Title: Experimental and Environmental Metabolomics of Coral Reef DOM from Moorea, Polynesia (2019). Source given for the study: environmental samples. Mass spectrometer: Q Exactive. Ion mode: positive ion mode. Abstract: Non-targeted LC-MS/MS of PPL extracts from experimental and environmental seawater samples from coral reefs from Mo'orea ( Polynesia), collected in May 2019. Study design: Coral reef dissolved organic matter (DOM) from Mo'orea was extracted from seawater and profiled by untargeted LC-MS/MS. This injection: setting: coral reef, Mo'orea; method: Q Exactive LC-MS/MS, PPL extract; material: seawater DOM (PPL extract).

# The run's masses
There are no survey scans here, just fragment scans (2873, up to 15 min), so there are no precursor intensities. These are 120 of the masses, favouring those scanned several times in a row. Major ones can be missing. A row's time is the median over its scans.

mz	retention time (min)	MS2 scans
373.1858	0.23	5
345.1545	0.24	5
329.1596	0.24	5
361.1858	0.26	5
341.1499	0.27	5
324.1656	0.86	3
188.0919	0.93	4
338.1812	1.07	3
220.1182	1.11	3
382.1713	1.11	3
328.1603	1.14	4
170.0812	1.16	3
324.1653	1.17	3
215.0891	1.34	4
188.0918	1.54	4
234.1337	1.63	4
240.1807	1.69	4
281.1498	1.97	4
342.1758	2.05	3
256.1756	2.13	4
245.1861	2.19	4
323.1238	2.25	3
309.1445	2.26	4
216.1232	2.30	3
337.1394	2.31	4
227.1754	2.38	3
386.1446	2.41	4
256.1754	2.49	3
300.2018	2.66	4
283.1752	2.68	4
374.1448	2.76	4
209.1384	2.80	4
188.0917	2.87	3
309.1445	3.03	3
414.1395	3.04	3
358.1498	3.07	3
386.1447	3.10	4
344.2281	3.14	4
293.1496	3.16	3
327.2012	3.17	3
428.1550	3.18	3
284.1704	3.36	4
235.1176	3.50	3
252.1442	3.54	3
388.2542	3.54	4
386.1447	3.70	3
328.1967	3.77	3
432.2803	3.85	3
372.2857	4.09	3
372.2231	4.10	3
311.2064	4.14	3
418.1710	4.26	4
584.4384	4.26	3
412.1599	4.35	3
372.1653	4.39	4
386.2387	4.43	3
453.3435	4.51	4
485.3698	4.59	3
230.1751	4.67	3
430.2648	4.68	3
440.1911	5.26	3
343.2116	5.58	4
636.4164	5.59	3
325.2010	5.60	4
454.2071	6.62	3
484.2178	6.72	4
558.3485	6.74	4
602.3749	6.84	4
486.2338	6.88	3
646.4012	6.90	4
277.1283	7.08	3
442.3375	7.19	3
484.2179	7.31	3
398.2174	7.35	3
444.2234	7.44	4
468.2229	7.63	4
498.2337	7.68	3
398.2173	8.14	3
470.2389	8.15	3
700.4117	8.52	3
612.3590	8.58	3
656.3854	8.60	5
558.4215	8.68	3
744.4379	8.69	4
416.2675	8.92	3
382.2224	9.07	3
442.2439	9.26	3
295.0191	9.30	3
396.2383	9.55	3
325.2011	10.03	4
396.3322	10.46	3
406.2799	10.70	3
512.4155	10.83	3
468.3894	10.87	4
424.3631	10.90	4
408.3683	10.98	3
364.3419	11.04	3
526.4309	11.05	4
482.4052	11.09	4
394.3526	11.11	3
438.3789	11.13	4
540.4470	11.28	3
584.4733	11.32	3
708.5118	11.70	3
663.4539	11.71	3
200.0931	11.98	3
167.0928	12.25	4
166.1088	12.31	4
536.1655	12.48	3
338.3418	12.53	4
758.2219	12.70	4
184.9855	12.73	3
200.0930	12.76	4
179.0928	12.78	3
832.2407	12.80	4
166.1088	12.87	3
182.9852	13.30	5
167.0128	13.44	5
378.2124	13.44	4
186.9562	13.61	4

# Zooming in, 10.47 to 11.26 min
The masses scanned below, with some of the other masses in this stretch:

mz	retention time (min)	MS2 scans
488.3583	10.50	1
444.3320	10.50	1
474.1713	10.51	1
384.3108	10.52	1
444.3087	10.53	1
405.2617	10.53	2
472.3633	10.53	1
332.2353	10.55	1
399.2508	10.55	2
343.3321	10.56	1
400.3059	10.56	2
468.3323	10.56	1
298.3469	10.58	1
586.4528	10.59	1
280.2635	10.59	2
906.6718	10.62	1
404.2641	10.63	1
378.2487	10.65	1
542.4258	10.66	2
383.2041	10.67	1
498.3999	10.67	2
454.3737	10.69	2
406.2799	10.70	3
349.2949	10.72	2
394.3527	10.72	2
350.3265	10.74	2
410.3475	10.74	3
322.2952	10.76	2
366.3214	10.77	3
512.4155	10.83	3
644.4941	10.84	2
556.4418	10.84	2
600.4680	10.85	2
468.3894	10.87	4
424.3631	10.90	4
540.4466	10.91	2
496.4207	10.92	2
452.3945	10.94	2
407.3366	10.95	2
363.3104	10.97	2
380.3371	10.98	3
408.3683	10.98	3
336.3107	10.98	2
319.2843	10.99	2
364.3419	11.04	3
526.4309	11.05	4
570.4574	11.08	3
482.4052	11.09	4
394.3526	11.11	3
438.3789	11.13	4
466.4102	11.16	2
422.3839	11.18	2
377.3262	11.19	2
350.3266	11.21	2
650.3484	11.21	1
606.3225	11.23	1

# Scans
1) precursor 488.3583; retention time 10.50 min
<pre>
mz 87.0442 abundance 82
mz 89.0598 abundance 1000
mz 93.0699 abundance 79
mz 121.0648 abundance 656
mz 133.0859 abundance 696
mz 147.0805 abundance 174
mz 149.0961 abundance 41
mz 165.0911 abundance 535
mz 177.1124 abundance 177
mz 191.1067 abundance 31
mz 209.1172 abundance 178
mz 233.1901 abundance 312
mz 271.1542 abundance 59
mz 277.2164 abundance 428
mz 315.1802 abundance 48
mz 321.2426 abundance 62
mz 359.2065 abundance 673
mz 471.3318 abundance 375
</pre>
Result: Likely CC(C)(C)CC(C)(C)c1ccc(OCCOCCOCCOCCOCCOCCO)cc1 (C26H46O7, [M+NH4]+). Likely class: Benzene and substituted derivatives.
Annotated peaks: 471.3318 C26H47O7+ loss of NH3; 359.2065 C18H31O7+ loss of C8H19N; 315.1802 C16H27O6+ loss of C10H23NO; 271.1542 C14H23O5+; 233.1901 C16H25O+; 209.1172 C12H17O3+; 165.0911 C10H13O2+; 149.0961 C10H13O+; 147.0805 C10H11O+; 121.0648 C8H9O+; 93.0699 C7H9+; 87.0442 C4H7O2+
Ranked candidates for C26H46O7 [M+NH4]+: CC(C)(C)CC(C)(C)c1ccc(OCCOCCOCCOCCOCCOCCO)cc1: 0.78; none of these: 0.22

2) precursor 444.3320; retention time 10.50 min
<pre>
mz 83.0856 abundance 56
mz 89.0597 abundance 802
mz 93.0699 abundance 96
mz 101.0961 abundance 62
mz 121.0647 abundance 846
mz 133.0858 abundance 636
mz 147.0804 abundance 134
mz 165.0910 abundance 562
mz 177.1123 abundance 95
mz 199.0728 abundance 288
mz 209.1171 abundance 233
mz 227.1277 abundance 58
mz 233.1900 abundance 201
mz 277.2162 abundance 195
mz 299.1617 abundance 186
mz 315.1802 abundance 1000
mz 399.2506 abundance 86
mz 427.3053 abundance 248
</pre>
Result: Likely CC(C)(C)CC(C)(C)c1ccc(OCCOCCOCCOCCOCCO)cc1 (C24H42O6, [M+NH4]+). Likely class: Benzene and substituted derivatives.
Annotated peaks: 427.3053 C24H43O6+ loss of NH3; 315.1802 C16H27O6+ loss of C8H19N; 233.1900 C16H25O+; 227.1277 C12H19O4+; 209.1171 C12H17O3+; 165.0910 C10H13O2+; 147.0804 C10H11O+; 121.0647 C8H9O+; 101.0961 C6H13O+; 93.0699 C7H9+; 83.0856 C6H11+
Ranked candidates for C24H42O6 [M+NH4]+: CC(C)(C)CC(C)(C)c1ccc(OCCOCCOCCOCCOCCO)cc1: 0.75; none of these: 0.25

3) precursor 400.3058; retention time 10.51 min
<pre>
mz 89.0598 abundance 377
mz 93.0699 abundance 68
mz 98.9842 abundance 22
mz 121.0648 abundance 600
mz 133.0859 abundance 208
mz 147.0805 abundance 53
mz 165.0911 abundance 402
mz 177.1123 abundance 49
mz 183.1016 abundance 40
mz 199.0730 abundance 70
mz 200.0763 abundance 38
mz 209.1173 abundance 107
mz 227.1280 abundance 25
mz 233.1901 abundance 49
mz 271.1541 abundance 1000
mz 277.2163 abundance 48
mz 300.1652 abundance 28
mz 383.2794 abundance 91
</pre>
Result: Likely Triton X-45(n=4), CC(C)(C)CC(C)(C)c1ccc(OCCOCCOCCOCCO)cc1 (C22H38O5, [M+NH4]+). Likely class: Benzene and substituted derivatives.
Annotated peaks: 383.2794 C22H39O5+ loss of NH3; 271.1541 C14H23O5+ loss of C8H19N; 209.1173 C12H17O3+; 165.0911 C10H13O2+; 147.0805 C10H11O+; 121.0648 C8H9O+; 93.0699 C7H9+
Ranked candidates for C22H38O5 [M+NH4]+: Triton X-45(n=4), CC(C)(C)CC(C)(C)c1ccc(OCCOCCOCCOCCO)cc1: 0.79; none of these: 0.21

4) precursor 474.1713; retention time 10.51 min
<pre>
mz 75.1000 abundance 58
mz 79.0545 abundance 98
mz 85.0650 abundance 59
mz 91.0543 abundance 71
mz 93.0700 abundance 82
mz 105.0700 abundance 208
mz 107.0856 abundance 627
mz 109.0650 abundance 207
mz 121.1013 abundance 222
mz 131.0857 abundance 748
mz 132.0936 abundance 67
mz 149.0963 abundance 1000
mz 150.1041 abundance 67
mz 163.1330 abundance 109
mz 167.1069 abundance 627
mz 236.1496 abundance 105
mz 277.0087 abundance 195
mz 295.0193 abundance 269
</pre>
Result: Small ions: 167.1069 C10H15O2+, 163.1330 C8H19O3+, 149.0963 C10H13O+, 131.0857 C10H11+, 121.1013 C9H13+, 109.0650 C7H9O+, 107.0856 C8H11+, 105.0700 C8H9+, 93.0700 C7H9+, 91.0543 C7H7+, 85.0650 C5H9O+, 79.0545 C6H7+.

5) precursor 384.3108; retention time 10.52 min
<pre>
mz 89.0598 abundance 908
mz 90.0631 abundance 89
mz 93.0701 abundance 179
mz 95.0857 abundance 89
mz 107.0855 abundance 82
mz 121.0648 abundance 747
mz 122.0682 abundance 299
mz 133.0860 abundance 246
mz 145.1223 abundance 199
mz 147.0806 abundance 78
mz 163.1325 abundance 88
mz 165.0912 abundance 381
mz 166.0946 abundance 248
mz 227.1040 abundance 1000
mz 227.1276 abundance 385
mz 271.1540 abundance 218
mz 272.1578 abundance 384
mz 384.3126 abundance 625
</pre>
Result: Likely formula C22H38O4 ([M+NH4]+, ion C22H42NO4+).
Annotated peaks: 384.3126 C22H42NO4+ precursor; 227.1276 C12H19O4+ loss of C10H23N; 165.0912 C10H13O2+; 163.1325 C8H19O3+; 147.0806 C10H11O+; 145.1223 C8H17O2+; 121.0648 C8H9O+; 107.0855 C8H11+; 95.0857 C7H11+; 93.0701 C7H9+

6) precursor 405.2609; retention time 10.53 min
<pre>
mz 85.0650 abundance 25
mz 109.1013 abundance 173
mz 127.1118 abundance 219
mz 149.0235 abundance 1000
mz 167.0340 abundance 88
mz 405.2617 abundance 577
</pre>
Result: Comes out with scan 3, and together they fit one molecule, C22H38O5, as [M+NH4]+ there and [M+Na]+ here. That would make the ion C22H38NaO5+.
Annotated peaks: 405.2617 C22H38NaO5+ precursor; 167.0340 C8H7O4+; 149.0235 C8H5O3+; 127.1118 C8H15O+; 109.1013 C8H13+

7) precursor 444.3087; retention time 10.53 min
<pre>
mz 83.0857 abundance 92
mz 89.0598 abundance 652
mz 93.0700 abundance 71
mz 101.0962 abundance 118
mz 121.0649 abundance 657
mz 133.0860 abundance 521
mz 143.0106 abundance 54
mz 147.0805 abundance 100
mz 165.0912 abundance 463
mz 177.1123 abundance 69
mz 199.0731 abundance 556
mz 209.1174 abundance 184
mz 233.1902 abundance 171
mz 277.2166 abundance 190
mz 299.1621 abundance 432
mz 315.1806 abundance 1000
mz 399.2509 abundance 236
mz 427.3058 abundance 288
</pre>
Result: Ion formula probably C20H47NO7P+. This scan alone may not settle the call.
Annotated peaks: 399.2509 C18H40O7P+ loss of C2H7N; 299.1621 C12H28O6P+ loss of C8H19NO; 277.2166 C18H29O2+; 233.1902 C16H25O+; 209.1174 C12H17O3+; 199.0731 C6H16O5P+; 177.1123 C8H17O4+; 165.0912 C10H13O2+; 147.0805 C10H11O+; 143.0106 C2H8O5P+; 133.0860 C6H13O3+; 121.0649 C8H9O+; 101.0962 C6H13O+; 93.0700 C7H9+; 89.0598 C4H9O2+; 83.0857 C6H11+

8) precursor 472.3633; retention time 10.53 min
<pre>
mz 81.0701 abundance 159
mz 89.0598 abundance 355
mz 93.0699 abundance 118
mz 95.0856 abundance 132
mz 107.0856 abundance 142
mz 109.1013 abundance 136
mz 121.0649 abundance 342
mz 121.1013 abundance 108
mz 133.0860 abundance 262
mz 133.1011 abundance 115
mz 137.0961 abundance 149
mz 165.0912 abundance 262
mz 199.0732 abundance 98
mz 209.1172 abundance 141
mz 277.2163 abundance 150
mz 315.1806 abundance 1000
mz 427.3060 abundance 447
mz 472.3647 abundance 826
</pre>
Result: Likely formula C26H46O6 ([M+NH4]+, ion C26H50NO6+).
Annotated peaks: 472.3647 C26H50NO6+ precursor; 427.3060 C24H43O6+ loss of C2H7N; 315.1806 C16H27O6+ loss of C10H23N; 209.1172 C12H17O3+; 165.0912 C10H13O2+; 137.0961 C9H13O+; 133.1011 C10H13+; 121.1013 C9H13+; 121.0649 C8H9O+; 109.1013 C8H13+; 107.0856 C8H11+; 95.0856 C7H11+; 93.0699 C7H9+; 81.0701 C6H9+

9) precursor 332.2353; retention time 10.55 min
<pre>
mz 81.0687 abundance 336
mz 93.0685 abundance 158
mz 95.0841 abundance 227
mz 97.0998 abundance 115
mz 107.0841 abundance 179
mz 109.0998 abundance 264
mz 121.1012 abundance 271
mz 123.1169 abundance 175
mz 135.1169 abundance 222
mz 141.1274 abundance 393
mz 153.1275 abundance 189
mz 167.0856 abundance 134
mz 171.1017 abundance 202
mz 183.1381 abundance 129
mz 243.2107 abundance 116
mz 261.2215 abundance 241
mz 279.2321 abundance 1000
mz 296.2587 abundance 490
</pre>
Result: Precursor loses HCl to 296.2587. Small ions: 153.1275 C10H17O+, 141.1274 C9H17O+, 135.1169 C10H15+, 123.1169 C9H15+, 121.1012 C9H13+.

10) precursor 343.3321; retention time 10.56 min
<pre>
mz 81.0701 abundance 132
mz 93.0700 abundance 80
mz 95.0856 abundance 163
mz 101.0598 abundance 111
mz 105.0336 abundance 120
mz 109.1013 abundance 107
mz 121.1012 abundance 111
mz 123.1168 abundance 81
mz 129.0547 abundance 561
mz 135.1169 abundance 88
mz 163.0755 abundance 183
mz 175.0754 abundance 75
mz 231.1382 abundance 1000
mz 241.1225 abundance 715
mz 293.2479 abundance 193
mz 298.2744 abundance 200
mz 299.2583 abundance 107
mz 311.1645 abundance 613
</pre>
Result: Ion formula probably C20H43N2O2+. The call may need more than this one scan. Much of the strong signal is not assigned to this ion.

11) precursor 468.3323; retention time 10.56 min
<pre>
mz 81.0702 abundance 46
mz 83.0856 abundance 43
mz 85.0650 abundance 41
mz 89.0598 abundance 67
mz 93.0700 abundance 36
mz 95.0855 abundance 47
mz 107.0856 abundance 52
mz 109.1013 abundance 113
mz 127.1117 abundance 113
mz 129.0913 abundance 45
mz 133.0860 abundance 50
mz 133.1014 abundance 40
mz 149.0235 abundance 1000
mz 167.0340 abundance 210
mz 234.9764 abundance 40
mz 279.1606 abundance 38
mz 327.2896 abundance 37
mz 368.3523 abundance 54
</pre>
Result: Ion formula probably C26H46NO6+.
Annotated peaks: 368.3523 C23H46NO2+ loss of C3O4; 167.0340 C8H7O4+; 149.0235 C8H5O3+; 129.0913 C7H13O2+; 127.1117 C8H15O+; 109.1013 C8H13+; 107.0856 C8H11+; 95.0855 C7H11+; 85.0650 C5H9O+; 83.0856 C6H11+; 81.0702 C6H9+

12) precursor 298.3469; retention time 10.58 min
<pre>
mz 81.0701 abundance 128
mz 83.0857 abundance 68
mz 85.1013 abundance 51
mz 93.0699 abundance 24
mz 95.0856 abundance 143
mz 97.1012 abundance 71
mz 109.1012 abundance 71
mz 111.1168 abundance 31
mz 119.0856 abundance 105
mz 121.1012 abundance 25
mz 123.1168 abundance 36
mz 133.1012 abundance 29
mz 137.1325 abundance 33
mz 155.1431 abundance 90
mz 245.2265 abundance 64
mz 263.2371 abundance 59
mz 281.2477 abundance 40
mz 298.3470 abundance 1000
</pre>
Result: Ion formula probably C20H44N+.

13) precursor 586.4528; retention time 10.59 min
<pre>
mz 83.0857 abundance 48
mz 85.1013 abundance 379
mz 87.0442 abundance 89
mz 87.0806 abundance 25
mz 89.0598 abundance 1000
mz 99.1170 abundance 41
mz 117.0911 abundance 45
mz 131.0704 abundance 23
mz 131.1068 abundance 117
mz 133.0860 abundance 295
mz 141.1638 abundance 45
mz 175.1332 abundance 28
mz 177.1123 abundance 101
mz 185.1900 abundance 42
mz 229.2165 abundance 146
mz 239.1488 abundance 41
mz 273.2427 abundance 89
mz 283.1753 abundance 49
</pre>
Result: Tentatively CCCCCCCCCCCOCCOCCOCCOCCOCCOCCOCCOCCOCCO or a related isomer (C29H60O10, [M+NH4]+).
Annotated peaks: 283.1753 C12H27O7+; 273.2427 C16H33O3+; 239.1488 C10H23O6+; 229.2165 C14H29O2+; 185.1900 C12H25O+; 177.1123 C8H17O4+; 141.1638 C10H21+; 133.0860 C6H13O3+; 131.1068 C7H15O2+; 117.0911 C6H13O2+; 99.1170 C7H15+; 89.0598 C4H9O2+; 87.0442 C4H7O2+; 85.1013 C6H13+; 83.0857 C6H11+

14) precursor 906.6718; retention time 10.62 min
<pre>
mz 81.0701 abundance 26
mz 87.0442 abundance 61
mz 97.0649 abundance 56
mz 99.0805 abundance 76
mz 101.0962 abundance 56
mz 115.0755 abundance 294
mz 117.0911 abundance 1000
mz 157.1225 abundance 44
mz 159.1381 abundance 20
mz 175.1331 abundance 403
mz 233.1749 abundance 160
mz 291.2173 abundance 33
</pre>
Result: Likely CC(O)COC(C)COC(C)COC(C)COC(C)COC(C)COC(C)COC(C)COC(C)COC(C)COC(C)COC(C)COC(C)COC(C)COC(C)CO (C45H92O16, [M+NH4]+). Likely class: Organooxygen compounds.
Annotated peaks: 233.1749 C12H25O4+; 175.1331 C9H19O3+; 157.1225 C9H17O2+; 117.0911 C6H13O2+; 115.0755 C6H11O2+; 101.0962 C6H13O+; 99.0805 C6H11O+; 97.0649 C6H9O+; 87.0442 C4H7O2+
Ranked candidates for C45H92O16 [M+NH4]+: CC(O)COC(C)COC(C)COC(C)COC(C)COC(C)COC(C)COC(C)COC(C)COC(C)COC(C)COC(C)COC(C)COC(C)COC(C)CO: 0.77; none of these: 0.23

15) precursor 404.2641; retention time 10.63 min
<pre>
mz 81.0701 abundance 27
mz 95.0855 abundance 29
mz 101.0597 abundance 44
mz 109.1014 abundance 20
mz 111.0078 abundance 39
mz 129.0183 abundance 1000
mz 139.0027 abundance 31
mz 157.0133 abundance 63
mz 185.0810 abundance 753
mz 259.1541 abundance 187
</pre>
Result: Likely formula C20H34O7 ([M+NH4]+, ion C20H38NO7+).
Annotated peaks: 259.1541 C13H23O5+ loss of C7H15NO2; 185.0810 C9H13O4+; 157.0133 C6H5O5+; 129.0183 C5H5O4+; 101.0597 C5H9O2+

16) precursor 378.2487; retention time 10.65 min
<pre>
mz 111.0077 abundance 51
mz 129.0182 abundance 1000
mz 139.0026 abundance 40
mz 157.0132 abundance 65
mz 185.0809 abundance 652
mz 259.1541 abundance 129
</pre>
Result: C18H32O7, seen as [M+NH4]+. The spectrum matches Tributyl citrate, CCCCOC(=O)CC(O)(CC(=O)OCCCC)C(=O)OCCCC (MSI level 2).
Annotated peaks: 259.1541 C13H23O5+ loss of C5H13NO2; 185.0809 C9H13O4+; 157.0132 C6H5O5+; 129.0182 C5H5O4+; 111.0077 C5H3O3+

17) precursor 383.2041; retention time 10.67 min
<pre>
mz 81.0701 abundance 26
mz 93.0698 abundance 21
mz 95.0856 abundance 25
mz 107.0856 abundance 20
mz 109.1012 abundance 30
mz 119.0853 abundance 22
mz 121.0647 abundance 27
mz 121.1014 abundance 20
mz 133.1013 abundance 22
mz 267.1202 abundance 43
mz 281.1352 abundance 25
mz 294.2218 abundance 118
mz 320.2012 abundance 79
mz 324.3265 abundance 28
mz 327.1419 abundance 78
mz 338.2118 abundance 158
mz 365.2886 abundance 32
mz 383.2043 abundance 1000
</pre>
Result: Appears at about the same time as scan 16, and together they fit one molecule, C18H32O7, as [M+NH4]+ there and [M+Na]+ here. The ion is then C18H32NaO7+.

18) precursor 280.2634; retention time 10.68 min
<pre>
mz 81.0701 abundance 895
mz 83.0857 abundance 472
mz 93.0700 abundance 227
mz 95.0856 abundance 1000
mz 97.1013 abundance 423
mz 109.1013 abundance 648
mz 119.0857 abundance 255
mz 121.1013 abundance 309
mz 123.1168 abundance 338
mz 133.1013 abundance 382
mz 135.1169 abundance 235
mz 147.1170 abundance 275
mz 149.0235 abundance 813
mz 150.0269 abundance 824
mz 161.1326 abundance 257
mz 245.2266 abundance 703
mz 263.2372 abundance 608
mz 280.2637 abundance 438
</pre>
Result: Tentatively the lipid FA 18:2 amide (C18H33NO, [M+H]+).
Annotated peaks: 280.2637 C18H34NO+ precursor; 263.2372 C18H31O+ loss of NH3; 245.2266 C18H29+ loss of H2O + NH3; 147.1170 C11H15+; 135.1169 C10H15+ loss of C8H19NO; 133.1013 C10H13+; 123.1168 C9H15+ loss of C9H19NO; 121.1013 C9H13+ loss of C9H21NO; 119.0857 C9H11+; 109.1013 C8H13+ loss of C10H21NO; 97.1013 C7H13+ loss of C11H21NO; 95.0856 C7H11+ loss of C11H23NO; 93.0700 C7H9+ loss of C11H25NO; 83.0857 C6H11+ loss of C12H23NO; 81.0701 C6H9+ loss of C12H25NO

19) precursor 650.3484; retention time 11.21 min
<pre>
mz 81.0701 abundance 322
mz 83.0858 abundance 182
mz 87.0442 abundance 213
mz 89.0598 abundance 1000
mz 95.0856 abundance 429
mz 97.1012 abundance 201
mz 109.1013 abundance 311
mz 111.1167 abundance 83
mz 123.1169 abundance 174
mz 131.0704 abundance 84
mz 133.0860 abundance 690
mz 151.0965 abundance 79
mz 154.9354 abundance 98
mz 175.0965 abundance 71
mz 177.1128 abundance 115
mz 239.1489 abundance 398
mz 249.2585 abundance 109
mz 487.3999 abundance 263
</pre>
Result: Small ions: 151.0965 C6H15O4+, 133.0860 C6H13O3+, 131.0704 C6H11O3+, 123.1169 C9H15+, 111.1167 C8H15+, 109.1013 C8H13+, 97.1012 C7H13+, 95.0856 C7H11+, 89.0598 C4H9O2+, 87.0442 C4H7O2+, 83.0858 C6H11+, 81.0701 C6H9+.

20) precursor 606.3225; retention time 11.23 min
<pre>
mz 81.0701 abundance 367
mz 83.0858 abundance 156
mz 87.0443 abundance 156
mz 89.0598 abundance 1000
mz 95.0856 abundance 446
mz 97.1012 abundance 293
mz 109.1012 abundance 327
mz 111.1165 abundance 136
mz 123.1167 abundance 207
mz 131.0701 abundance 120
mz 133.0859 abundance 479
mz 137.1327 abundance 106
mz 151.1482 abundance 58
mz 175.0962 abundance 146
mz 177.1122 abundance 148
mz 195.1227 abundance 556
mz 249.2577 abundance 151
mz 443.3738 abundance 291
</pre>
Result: Small ions: 151.1482 C11H19+, 137.1327 C10H17+, 133.0859 C6H13O3+, 131.0701 C6H11O3+, 123.1167 C9H15+, 111.1165 C8H15+, 109.1012 C8H13+, 97.1012 C7H13+, 95.0856 C7H11+, 89.0598 C4H9O2+, 87.0443 C4H7O2+, 83.0858 C6H11+, 81.0701 C6H9+.

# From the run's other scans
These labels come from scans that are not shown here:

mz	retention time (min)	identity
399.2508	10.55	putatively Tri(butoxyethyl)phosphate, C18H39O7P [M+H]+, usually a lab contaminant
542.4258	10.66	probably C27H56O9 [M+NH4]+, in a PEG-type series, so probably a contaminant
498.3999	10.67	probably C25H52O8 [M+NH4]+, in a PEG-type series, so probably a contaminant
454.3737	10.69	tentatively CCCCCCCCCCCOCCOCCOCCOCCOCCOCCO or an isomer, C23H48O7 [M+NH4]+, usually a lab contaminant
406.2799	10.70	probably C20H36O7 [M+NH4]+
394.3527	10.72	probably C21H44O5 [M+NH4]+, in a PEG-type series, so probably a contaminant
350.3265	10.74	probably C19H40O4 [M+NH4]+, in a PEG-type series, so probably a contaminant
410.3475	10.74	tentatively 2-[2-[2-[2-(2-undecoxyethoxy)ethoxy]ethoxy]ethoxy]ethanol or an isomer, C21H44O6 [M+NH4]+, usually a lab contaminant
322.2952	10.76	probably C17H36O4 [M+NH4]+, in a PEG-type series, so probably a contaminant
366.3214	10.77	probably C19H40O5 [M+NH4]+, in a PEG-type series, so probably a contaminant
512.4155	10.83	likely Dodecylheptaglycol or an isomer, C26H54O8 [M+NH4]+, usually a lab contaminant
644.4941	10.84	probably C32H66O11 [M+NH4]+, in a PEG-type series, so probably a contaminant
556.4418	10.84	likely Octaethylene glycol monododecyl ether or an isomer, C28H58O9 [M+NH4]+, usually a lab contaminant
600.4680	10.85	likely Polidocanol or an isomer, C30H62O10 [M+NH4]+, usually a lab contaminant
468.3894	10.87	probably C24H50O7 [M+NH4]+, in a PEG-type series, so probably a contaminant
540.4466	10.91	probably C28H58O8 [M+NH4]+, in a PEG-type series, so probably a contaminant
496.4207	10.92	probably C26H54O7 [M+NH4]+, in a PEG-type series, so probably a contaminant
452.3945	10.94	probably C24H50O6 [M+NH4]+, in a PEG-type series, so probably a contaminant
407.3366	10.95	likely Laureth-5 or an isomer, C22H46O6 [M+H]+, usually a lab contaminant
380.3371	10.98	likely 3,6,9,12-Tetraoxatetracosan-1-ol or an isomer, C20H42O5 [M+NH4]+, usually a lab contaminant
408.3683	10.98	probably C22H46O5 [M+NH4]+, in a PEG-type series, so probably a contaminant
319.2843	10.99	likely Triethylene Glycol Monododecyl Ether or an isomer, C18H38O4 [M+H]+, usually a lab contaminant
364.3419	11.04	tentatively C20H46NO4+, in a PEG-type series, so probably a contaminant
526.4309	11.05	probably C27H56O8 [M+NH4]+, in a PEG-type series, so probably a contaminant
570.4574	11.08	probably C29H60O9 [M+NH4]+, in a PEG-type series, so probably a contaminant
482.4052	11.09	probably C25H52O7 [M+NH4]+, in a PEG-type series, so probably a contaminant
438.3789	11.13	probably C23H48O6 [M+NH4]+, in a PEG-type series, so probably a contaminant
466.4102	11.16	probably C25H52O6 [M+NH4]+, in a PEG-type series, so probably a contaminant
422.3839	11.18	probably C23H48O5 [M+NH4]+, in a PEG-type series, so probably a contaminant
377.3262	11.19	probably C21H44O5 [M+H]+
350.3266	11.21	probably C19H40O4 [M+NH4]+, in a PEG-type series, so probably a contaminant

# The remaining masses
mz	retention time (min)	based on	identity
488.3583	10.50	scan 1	likely CC(C)(C)CC(C)(C)c1ccc(OCCOCCOCCOCCOCCOCCO)cc1, C26H46O7 [M+NH4]+, usually a lab contaminant
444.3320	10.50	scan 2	likely CC(C)(C)CC(C)(C)c1ccc(OCCOCCOCCOCCOCCO)cc1, C24H42O6 [M+NH4]+, usually a lab contaminant
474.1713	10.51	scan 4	unknown
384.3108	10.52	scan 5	probably C22H38O4 [M+NH4]+
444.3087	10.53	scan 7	tentatively C20H47NO7P+
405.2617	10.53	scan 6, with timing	probably [M+Na]+ of the molecule that gives 400.3059 (likely Triton X-45(n=4)), usually a lab contaminant
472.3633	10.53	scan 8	probably C26H46O6 [M+NH4]+
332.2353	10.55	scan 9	unknown
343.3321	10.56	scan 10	tentatively C20H43N2O2+ (the spectrum may be mixed)
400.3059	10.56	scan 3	likely Triton X-45(n=4), C22H38O5 [M+NH4]+, usually a lab contaminant
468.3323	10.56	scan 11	tentatively C26H46NO6+
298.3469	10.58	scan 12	tentatively C20H44N+
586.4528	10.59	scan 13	tentatively CCCCCCCCCCCOCCOCCOCCOCCOCCOCCOCCOCCOCCO or an isomer, C29H60O10 [M+NH4]+, usually a lab contaminant
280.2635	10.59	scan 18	tentatively FA 18:2 amide, C18H33NO [M+H]+
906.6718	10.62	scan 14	likely CC(O)COC(C)COC(C)COC(C)COC(C)COC(C)COC(C)COC(C)COC(C)COC(C)COC(C)COC(C)COC(C)COC(C)COC(C)CO, C45H92O16 [M+NH4]+, usually a lab contaminant
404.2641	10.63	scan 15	probably C20H34O7 [M+NH4]+
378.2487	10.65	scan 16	putatively Tributyl citrate, C18H32O7 [M+NH4]+, usually a lab contaminant
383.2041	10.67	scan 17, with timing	probably [M+Na]+ of the molecule that gives 378.2487 (putatively Tributyl citrate), usually a lab contaminant
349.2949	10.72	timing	probably [M+H]+ of the molecule that gives 366.3214 (C19H40O5), in a PEG-type series, so probably a contaminant
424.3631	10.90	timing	probably [M+NH4]+ of the molecule that gives 407.3366 (likely Laureth-5 or an isomer), usually a lab contaminant
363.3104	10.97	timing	probably [M+H]+ of the molecule that gives 380.3371 (likely 3,6,9,12-Tetraoxatetracosan-1-ol or an isomer), usually a lab contaminant
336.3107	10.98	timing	probably [M+NH4]+ of the molecule that gives 319.2843 (likely Triethylene Glycol Monododecyl Ether or an isomer), usually a lab contaminant
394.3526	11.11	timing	probably [M+NH4]+ of the molecule that gives 377.3262 (C21H44O5)
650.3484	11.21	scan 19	unknown
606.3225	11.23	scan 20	unknown

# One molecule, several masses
- At 10.56 min, 2 masses probably come from one molecule, likely Triton X-45(n=4) (C22H38O5), usually a lab contaminant: 400.3059 [M+NH4]+ and 405.2617 [M+Na]+.
- At 10.65 min, 2 masses probably come from one molecule, putatively Tributyl citrate (C18H32O7), usually a lab contaminant: 378.2487 [M+NH4]+ and 383.2041 [M+Na]+.
- At 10.77 min, 2 masses probably come from one molecule, C19H40O5, in a PEG-type series, so probably a contaminant: 366.3214 [M+NH4]+ and 349.2949 [M+H]+.
- At 10.95 min, 2 masses probably come from one molecule, likely Laureth-5 or an isomer (C22H46O6), usually a lab contaminant: 407.3366 [M+H]+ and 424.3631 [M+NH4]+.
- At 10.98 min, 2 masses probably come from one molecule, likely 3,6,9,12-Tetraoxatetracosan-1-ol or an isomer (C20H42O5), usually a lab contaminant: 380.3371 [M+NH4]+ and 363.3104 [M+H]+.
- At 10.99 min, 2 masses probably come from one molecule, likely Triethylene Glycol Monododecyl Ether or an isomer (C18H38O4), usually a lab contaminant: 319.2843 [M+H]+ and 336.3107 [M+NH4]+.
- At 11.19 min, 2 masses probably come from one molecule, C21H44O5: 377.3262 [M+H]+ and 394.3526 [M+NH4]+.